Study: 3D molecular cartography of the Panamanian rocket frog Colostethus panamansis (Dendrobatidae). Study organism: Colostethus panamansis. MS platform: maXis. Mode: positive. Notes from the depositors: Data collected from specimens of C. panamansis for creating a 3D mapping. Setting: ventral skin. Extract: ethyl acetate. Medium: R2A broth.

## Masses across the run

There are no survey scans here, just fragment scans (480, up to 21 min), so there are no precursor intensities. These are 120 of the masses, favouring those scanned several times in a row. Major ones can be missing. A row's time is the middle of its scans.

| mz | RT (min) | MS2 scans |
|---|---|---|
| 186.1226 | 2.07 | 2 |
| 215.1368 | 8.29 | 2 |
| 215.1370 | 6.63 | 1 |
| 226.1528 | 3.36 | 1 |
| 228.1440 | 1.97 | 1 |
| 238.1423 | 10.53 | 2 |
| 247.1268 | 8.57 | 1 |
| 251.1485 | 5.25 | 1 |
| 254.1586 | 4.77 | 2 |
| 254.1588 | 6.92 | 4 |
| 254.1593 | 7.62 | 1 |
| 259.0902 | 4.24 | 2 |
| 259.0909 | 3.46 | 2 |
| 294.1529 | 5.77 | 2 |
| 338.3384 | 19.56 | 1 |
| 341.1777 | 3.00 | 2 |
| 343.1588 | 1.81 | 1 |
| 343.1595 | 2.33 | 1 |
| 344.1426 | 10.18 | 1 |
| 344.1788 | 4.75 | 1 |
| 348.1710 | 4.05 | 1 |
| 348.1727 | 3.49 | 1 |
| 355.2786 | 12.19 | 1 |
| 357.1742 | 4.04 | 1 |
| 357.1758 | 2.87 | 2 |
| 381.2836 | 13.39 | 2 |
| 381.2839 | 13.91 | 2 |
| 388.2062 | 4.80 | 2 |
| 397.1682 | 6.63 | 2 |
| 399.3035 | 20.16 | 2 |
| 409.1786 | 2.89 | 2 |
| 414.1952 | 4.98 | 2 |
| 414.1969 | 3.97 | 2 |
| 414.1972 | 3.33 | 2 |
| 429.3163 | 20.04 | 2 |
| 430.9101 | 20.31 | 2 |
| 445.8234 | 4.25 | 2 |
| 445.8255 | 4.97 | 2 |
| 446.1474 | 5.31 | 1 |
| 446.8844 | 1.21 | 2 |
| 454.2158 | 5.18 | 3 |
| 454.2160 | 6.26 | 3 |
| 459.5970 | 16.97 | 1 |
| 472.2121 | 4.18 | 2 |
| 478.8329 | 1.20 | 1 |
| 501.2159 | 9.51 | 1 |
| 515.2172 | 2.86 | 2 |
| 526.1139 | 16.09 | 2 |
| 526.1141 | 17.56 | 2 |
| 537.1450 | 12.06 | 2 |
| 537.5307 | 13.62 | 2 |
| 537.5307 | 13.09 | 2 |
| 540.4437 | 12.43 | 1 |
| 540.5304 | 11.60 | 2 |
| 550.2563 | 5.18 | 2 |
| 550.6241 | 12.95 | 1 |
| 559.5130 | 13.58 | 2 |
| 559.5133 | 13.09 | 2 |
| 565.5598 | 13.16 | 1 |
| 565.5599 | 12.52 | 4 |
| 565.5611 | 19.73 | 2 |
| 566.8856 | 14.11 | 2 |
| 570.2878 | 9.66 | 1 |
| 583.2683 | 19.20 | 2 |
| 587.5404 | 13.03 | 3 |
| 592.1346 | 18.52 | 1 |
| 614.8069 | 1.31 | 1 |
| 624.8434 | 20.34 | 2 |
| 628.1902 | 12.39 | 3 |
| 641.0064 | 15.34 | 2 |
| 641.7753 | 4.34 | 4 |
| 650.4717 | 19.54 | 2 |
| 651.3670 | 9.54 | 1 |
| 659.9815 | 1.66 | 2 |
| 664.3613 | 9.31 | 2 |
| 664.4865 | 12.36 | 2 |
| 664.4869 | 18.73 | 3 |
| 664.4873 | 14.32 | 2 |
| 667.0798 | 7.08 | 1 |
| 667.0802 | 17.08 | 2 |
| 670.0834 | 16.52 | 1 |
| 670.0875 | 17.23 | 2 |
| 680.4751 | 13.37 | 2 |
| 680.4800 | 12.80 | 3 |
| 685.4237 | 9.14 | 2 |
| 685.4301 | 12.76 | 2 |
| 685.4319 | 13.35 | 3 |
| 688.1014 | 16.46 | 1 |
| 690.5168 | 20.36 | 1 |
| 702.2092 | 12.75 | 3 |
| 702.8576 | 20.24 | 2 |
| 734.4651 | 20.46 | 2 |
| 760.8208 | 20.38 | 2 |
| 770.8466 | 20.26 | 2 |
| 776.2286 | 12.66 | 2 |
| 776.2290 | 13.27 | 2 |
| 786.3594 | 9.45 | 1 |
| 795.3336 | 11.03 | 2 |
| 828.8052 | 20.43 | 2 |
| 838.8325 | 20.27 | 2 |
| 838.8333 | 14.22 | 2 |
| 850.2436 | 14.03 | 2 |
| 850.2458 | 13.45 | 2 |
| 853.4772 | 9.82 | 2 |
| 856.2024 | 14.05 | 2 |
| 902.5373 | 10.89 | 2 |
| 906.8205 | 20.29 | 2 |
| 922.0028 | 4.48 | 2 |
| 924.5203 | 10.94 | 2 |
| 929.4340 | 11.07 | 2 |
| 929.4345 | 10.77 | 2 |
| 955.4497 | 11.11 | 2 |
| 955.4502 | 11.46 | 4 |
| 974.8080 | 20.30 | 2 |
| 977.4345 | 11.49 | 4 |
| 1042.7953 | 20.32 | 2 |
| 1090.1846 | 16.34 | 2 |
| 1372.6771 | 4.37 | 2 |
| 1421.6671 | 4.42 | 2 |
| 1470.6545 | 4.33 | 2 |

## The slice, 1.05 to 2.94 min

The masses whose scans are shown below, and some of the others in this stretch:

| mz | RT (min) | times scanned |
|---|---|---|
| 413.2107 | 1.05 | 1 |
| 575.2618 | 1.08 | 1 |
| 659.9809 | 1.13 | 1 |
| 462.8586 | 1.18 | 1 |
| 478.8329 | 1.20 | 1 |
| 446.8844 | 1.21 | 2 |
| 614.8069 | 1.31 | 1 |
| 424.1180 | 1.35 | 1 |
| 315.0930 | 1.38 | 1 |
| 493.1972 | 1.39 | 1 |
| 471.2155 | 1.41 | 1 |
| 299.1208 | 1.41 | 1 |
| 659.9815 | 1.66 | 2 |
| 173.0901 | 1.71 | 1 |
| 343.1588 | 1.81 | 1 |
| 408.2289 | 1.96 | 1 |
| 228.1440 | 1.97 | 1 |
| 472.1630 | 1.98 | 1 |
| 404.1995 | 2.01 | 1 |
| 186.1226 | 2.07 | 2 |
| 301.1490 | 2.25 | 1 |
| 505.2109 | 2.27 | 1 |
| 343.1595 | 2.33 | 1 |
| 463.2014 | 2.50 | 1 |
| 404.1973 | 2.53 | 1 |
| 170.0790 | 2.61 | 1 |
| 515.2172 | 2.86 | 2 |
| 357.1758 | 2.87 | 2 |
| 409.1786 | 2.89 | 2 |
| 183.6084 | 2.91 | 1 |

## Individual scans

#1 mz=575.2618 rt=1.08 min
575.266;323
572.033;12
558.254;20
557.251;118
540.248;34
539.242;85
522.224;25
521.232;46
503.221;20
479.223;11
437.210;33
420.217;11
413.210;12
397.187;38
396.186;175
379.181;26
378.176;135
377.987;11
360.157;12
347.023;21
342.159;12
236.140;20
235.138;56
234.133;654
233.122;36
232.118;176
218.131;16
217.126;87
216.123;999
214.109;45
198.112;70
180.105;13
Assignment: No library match. Formula candidates: C29H39N2O10+, score 0.25. Losses from the precursor: H2O to 557.251.

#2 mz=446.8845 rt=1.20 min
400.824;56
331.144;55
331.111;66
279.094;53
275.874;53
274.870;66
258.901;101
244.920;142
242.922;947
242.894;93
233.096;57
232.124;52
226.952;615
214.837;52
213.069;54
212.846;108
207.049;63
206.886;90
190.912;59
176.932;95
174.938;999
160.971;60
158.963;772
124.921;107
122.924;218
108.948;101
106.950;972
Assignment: Likely inorganic or metal-containing ion. Estimated probability 0.80.

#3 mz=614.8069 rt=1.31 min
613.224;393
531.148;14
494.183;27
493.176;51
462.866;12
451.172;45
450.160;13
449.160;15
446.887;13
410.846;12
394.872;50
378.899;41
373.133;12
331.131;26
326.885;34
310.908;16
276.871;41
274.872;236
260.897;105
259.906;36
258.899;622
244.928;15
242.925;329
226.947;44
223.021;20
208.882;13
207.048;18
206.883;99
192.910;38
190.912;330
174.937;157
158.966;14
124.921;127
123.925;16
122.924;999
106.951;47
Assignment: Likely inorganic or metal-containing ion. Estimated probability 0.80.

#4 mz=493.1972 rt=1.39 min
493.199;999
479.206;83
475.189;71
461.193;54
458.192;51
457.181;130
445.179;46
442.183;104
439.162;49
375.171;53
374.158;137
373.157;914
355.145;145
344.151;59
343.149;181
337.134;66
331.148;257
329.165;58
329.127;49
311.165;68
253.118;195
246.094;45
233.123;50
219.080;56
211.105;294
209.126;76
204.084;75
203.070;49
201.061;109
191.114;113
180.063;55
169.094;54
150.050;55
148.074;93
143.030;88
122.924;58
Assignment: Ion C18H34N2NaO12+, likely [M+Na]+ of C18H34N2O12; structure open. Another ion of the same compound would help confirm this. Estimated probability 0.79.
Peak formulas, by exact mass:
- m/z 148.074 C7H11NNaO+
- m/z 169.094 C6H14N2NaO2+
- m/z 180.063 C7H11NNaO3+
- m/z 191.114 C9H16N2NaO+
- m/z 201.061 C5H13O8+
- m/z 211.105 C8H16N2NaO3+
- m/z 329.165 C13H26N2NaO6+
- m/z 331.148 C12H24N2NaO7+
- m/z 355.145 C14H24N2NaO7+
- m/z 375.171 C14H28N2NaO8+
- m/z 445.179 C17H30N2NaO10+ loss of CH4O2
- m/z 475.189 C18H32N2NaO11+ loss of H2O
- m/z 493.199 precursor

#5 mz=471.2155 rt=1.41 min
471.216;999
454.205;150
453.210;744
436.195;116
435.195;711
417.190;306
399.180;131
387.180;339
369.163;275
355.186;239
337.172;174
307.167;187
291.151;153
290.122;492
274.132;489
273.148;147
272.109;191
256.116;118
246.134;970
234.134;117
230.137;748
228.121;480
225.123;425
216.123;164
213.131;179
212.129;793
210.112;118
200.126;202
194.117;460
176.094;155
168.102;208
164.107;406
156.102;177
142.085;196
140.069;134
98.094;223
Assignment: Appears at about the same time as scan 4, and together they fit one molecule, C18H34N2O12, as [M+Na]+ there and [M+H]+ here. [M+H]+ of C18H34N2O12; a weak lead is O=C(O)C(CCCCNCC(=O)C(O)C(O)C(O)CO)NCC(=O)C(O)C(O)C(O)CO or something close to it. Estimated probability 0.51.
Peak formulas, by exact mass:
- m/z 140.069 C7H10NO2+
- m/z 142.085 C7H12NO2+
- m/z 156.102 C8H14NO2+
- m/z 164.107 C10H14NO+
- m/z 168.102 C9H14NO2+
- m/z 194.117 C11H16NO2+
- m/z 200.126 C10H18NO3+
- m/z 210.112 C11H16NO3+
- m/z 212.129 C11H18NO3+
- m/z 216.123 C10H18NO4+
- m/z 225.123 C11H17N2O3+
- m/z 228.121 C11H18NO4+
- m/z 230.137 C11H20NO4+
- m/z 234.134 C10H20NO5+
- m/z 246.134 C11H20NO5+
- m/z 273.148 C17H21O3+
- m/z 290.122 C12H20NO7+
- m/z 307.167 C16H23N2O4+
- m/z 355.186 C17H27N2O6+
- m/z 369.163 C17H25N2O7+
- m/z 387.180 C17H27N2O8+
- m/z 399.180 C18H27N2O8+
- m/z 417.190 C18H29N2O9+ loss of 3 H2O
- m/z 435.195 C18H31N2O10+ loss of 2 H2O
- m/z 453.210 C18H33N2O11+ loss of H2O
- m/z 471.216 precursor
Candidates for C18H34N2O12 [M+H]+, with the chance of each:
- O=C(O)C(CCCCNCC(=O)C(O)C(O)C(O)CO)NCC(=O)C(O)C(O)C(O)CO 0.33
- NC(CCCCNCC(=O)C(O)C(OC1OC(CO)C(O)C(O)C1O)C(O)CO)C(=O)O 0.10
- NC(CCCCNCC1(O)OCC(O)C(OC2OC(CO)C(O)C(O)C2O)C1O)C(=O)O 0.03
- not listed 0.54

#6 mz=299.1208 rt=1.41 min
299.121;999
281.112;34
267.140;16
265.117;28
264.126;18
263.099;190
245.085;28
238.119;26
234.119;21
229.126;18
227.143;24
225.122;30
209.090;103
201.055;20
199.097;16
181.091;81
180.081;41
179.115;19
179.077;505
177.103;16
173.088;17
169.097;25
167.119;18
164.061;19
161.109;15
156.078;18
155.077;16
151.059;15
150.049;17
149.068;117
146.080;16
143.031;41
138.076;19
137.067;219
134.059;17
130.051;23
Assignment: Ion formula probably C11H20N2NaO6+. A better scan would help confirm this. Estimated probability 0.74.
Peak formulas, by exact mass:
- m/z 130.051 C5H8NO3+
- m/z 137.067 C5H10N2NaO+
- m/z 149.068 C6H10N2NaO+
- m/z 169.097 C8H13N2O2+
- m/z 179.077 C7H12N2NaO2+
- m/z 225.122 C9H18N2NaO3+ loss of C2H2O3
- m/z 281.112 C11H18N2NaO5+ loss of H2O
- m/z 299.121 precursor

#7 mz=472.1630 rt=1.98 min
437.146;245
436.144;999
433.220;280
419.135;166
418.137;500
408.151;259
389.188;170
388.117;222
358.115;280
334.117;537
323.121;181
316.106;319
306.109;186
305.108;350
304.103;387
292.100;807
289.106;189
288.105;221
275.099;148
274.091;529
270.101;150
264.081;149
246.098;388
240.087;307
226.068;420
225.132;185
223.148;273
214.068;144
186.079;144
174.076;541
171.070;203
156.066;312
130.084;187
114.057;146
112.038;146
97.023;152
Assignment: Ion formula probably C17H30NO14+. A better scan would help confirm this. Estimated probability 0.77.
Peak formulas, by exact mass:
- m/z 112.038 C5H6NO2+
- m/z 114.057 C5H8NO2+
- m/z 156.066 C7H10NO3+
- m/z 174.076 C7H12NO4+
- m/z 225.132 C9H21O6+
- m/z 240.087 C11H14NO5+
- m/z 246.098 C10H16NO6+
- m/z 274.091 C11H16NO7+
- m/z 275.099 C8H19O10+
- m/z 289.106 C16H17O5+
- m/z 292.100 C11H18NO8+
- m/z 304.103 C12H18NO8+
- m/z 305.108 C9H21O11+
- m/z 334.117 C13H20NO9+
- m/z 358.115 C15H20NO9+
- m/z 408.151 C16H26NO11+ loss of CH2O2 + H2O
- m/z 418.137 C17H24NO11+ loss of 3 H2O
- m/z 436.144 C17H26NO12+ loss of 2 H2O
Candidates for C17H29NO14 [M+H]+, with the chance of each:
- Glycan 6-Sialylgalactose, CC(=O)NC1C(O)CC(OCC(O)C(O)C(O)C(O)C=O)(C(=O)O)OC1C(O)C(O)CO 0.13
- CC(=O)NC1C(O)CC(OC2C(O)C(O)OC(CO)C2O)(C(=O)O)OC1C(O)C(O)CO 0.11
- CC(=O)NC1C(O)CC(OC2OC(CO)C(O)C(O)C2O)(C(=O)O)OC1C(O)C(O)CO 0.03
- CC(=O)NC1C(O)CC(OC(C(O)C=O)C(O)C(O)CO)(C(=O)O)OC1C(O)C(O)CO 0.03
- not listed 0.70

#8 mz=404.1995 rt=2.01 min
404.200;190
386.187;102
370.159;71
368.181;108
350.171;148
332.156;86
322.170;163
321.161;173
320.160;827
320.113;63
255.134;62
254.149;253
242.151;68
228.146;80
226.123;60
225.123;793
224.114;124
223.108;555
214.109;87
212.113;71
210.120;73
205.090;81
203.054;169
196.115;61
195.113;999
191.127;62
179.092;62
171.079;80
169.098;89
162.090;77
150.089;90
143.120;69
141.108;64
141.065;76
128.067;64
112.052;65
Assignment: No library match. No confident formula. Losses from the precursor: H2O to 386.187, 2 H2O to 368.181.

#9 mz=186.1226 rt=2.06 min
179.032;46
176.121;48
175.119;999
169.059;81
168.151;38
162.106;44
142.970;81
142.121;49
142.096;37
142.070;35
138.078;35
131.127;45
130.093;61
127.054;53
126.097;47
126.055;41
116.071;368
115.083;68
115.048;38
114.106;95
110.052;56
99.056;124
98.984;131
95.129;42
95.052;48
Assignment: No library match. No confident formula. Fragments with one fitting formula: 116.071 C5H10NO2+, 99.056 C4H7N2O+.

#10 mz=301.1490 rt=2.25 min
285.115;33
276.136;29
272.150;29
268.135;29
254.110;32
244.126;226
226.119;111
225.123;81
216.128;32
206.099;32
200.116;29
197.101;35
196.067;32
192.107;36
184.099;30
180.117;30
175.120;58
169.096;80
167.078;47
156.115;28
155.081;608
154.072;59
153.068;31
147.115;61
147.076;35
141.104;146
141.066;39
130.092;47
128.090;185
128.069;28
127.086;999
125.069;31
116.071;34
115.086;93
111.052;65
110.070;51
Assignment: Ion formula probably C12H21N4O5+. A better scan would help confirm this. Estimated probability 0.70.
Peak formulas, by exact mass:
- m/z 110.070 C5H8N3+
- m/z 115.086 C5H11N2O+
- m/z 127.086 C6H11N2O+
- m/z 141.104 C7H13N2O+
- m/z 154.072 C4H12NO5+
- m/z 155.081 C7H11N2O2+
- m/z 169.096 C8H13N2O2+
- m/z 175.120 C6H15N4O2+
- m/z 225.123 C11H17N2O3+ loss of CH4N2O2
- m/z 226.119 C10H16N3O3+ loss of C2H5NO2
- m/z 244.126 C10H18N3O4+ loss of C2H3NO

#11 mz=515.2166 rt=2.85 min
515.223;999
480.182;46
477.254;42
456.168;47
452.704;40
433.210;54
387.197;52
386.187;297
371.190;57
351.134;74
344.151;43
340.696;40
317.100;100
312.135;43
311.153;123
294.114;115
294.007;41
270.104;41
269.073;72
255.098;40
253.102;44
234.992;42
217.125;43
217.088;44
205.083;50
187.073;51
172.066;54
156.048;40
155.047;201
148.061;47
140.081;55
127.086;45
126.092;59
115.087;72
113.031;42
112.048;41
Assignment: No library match. No confident formula. Losses from the precursor: H2O + NH3 to 480.182, C8H13NO5 to 312.135. Fragments with one fitting formula: 115.087 C5H11N2O+.

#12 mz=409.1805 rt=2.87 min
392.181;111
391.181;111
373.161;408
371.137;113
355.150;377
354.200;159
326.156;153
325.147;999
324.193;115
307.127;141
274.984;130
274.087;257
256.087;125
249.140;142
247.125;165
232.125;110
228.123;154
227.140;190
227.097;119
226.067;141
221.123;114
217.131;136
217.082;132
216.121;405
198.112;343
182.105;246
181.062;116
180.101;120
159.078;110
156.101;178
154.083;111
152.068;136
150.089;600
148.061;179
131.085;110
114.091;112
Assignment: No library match. Formula candidates: C20H29N2O5S+, score 0.09. Losses from the precursor: 2 H2O to 373.161, 3 H2O to 355.150, C6H10O5 to 247.125.

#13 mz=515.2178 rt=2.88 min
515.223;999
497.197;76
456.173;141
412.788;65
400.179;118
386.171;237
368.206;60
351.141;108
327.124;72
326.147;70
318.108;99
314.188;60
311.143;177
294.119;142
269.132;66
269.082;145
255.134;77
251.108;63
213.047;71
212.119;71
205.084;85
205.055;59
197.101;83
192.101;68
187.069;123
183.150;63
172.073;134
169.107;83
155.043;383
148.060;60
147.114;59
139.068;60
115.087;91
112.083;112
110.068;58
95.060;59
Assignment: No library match. No confident formula. Losses from the precursor: C5H7NO3 to 386.171. Fragments with one fitting formula: 115.087 C5H11N2O+.

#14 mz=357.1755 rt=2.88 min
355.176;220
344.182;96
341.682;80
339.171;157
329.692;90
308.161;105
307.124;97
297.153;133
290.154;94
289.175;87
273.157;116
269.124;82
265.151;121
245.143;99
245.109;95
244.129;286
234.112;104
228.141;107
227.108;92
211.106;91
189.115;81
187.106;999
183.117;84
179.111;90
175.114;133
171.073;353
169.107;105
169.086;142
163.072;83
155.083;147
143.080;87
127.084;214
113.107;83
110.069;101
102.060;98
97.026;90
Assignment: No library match. No confident formula. Losses from the precursor: C2H4O2 to 297.153. Fragments with one fitting formula: 113.107 C6H13N2+.

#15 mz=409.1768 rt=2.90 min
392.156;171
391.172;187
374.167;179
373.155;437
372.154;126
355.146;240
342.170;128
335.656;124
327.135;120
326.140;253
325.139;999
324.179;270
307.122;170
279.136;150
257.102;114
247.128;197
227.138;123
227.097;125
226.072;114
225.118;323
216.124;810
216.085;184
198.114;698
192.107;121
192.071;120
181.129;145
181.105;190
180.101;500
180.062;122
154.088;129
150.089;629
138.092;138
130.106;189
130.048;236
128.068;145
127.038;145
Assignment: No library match. No confident formula. Losses from the precursor: 2 H2O to 373.155, 3 H2O to 355.146.

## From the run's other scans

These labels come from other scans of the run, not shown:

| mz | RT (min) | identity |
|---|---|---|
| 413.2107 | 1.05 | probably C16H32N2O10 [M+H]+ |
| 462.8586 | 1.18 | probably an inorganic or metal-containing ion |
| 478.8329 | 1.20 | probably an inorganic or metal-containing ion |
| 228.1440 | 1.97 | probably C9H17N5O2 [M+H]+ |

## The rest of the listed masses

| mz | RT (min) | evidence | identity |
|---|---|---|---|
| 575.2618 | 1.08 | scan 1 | unknown |
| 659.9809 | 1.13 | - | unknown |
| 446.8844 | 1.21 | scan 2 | probably an inorganic or metal-containing ion |
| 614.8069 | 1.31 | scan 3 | probably an inorganic or metal-containing ion |
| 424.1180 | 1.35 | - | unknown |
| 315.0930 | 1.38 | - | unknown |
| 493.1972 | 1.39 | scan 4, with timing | probably [M+Na]+ of the molecule that gives 471.2155 (C18H34N2O12) |
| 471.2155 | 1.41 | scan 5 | tentatively O=C(O)C(CCCCNCC(=O)C(O)C(O)C(O)CO)NCC(=O)C(O)C(O)C(O)CO or an isomer, C18H34N2O12 [M+H]+ |
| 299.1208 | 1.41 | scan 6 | tentatively C11H20N2NaO6+ |
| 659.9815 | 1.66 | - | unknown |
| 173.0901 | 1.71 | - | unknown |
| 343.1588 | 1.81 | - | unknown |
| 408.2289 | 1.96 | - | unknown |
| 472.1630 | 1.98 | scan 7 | tentatively C17H30NO14+ |
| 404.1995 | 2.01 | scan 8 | unknown |
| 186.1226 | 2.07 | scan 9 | unknown |
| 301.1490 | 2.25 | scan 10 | tentatively C12H21N4O5+ |
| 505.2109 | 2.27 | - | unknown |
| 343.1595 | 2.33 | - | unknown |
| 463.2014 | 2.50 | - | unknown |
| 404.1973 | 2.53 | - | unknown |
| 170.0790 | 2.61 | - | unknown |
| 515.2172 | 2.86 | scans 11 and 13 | unknown |
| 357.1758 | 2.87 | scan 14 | unknown |
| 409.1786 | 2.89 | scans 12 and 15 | unknown |
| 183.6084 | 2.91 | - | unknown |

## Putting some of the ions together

- At 1.41 min, 2 masses probably come from one molecule, tentatively O=C(O)C(CCCCNCC(=O)C(O)C(O)C(O)CO)NCC(=O)C(O)C(O)C(O)CO or an isomer (C18H34N2O12): 471.2155 [M+H]+ and 493.1972 [M+Na]+.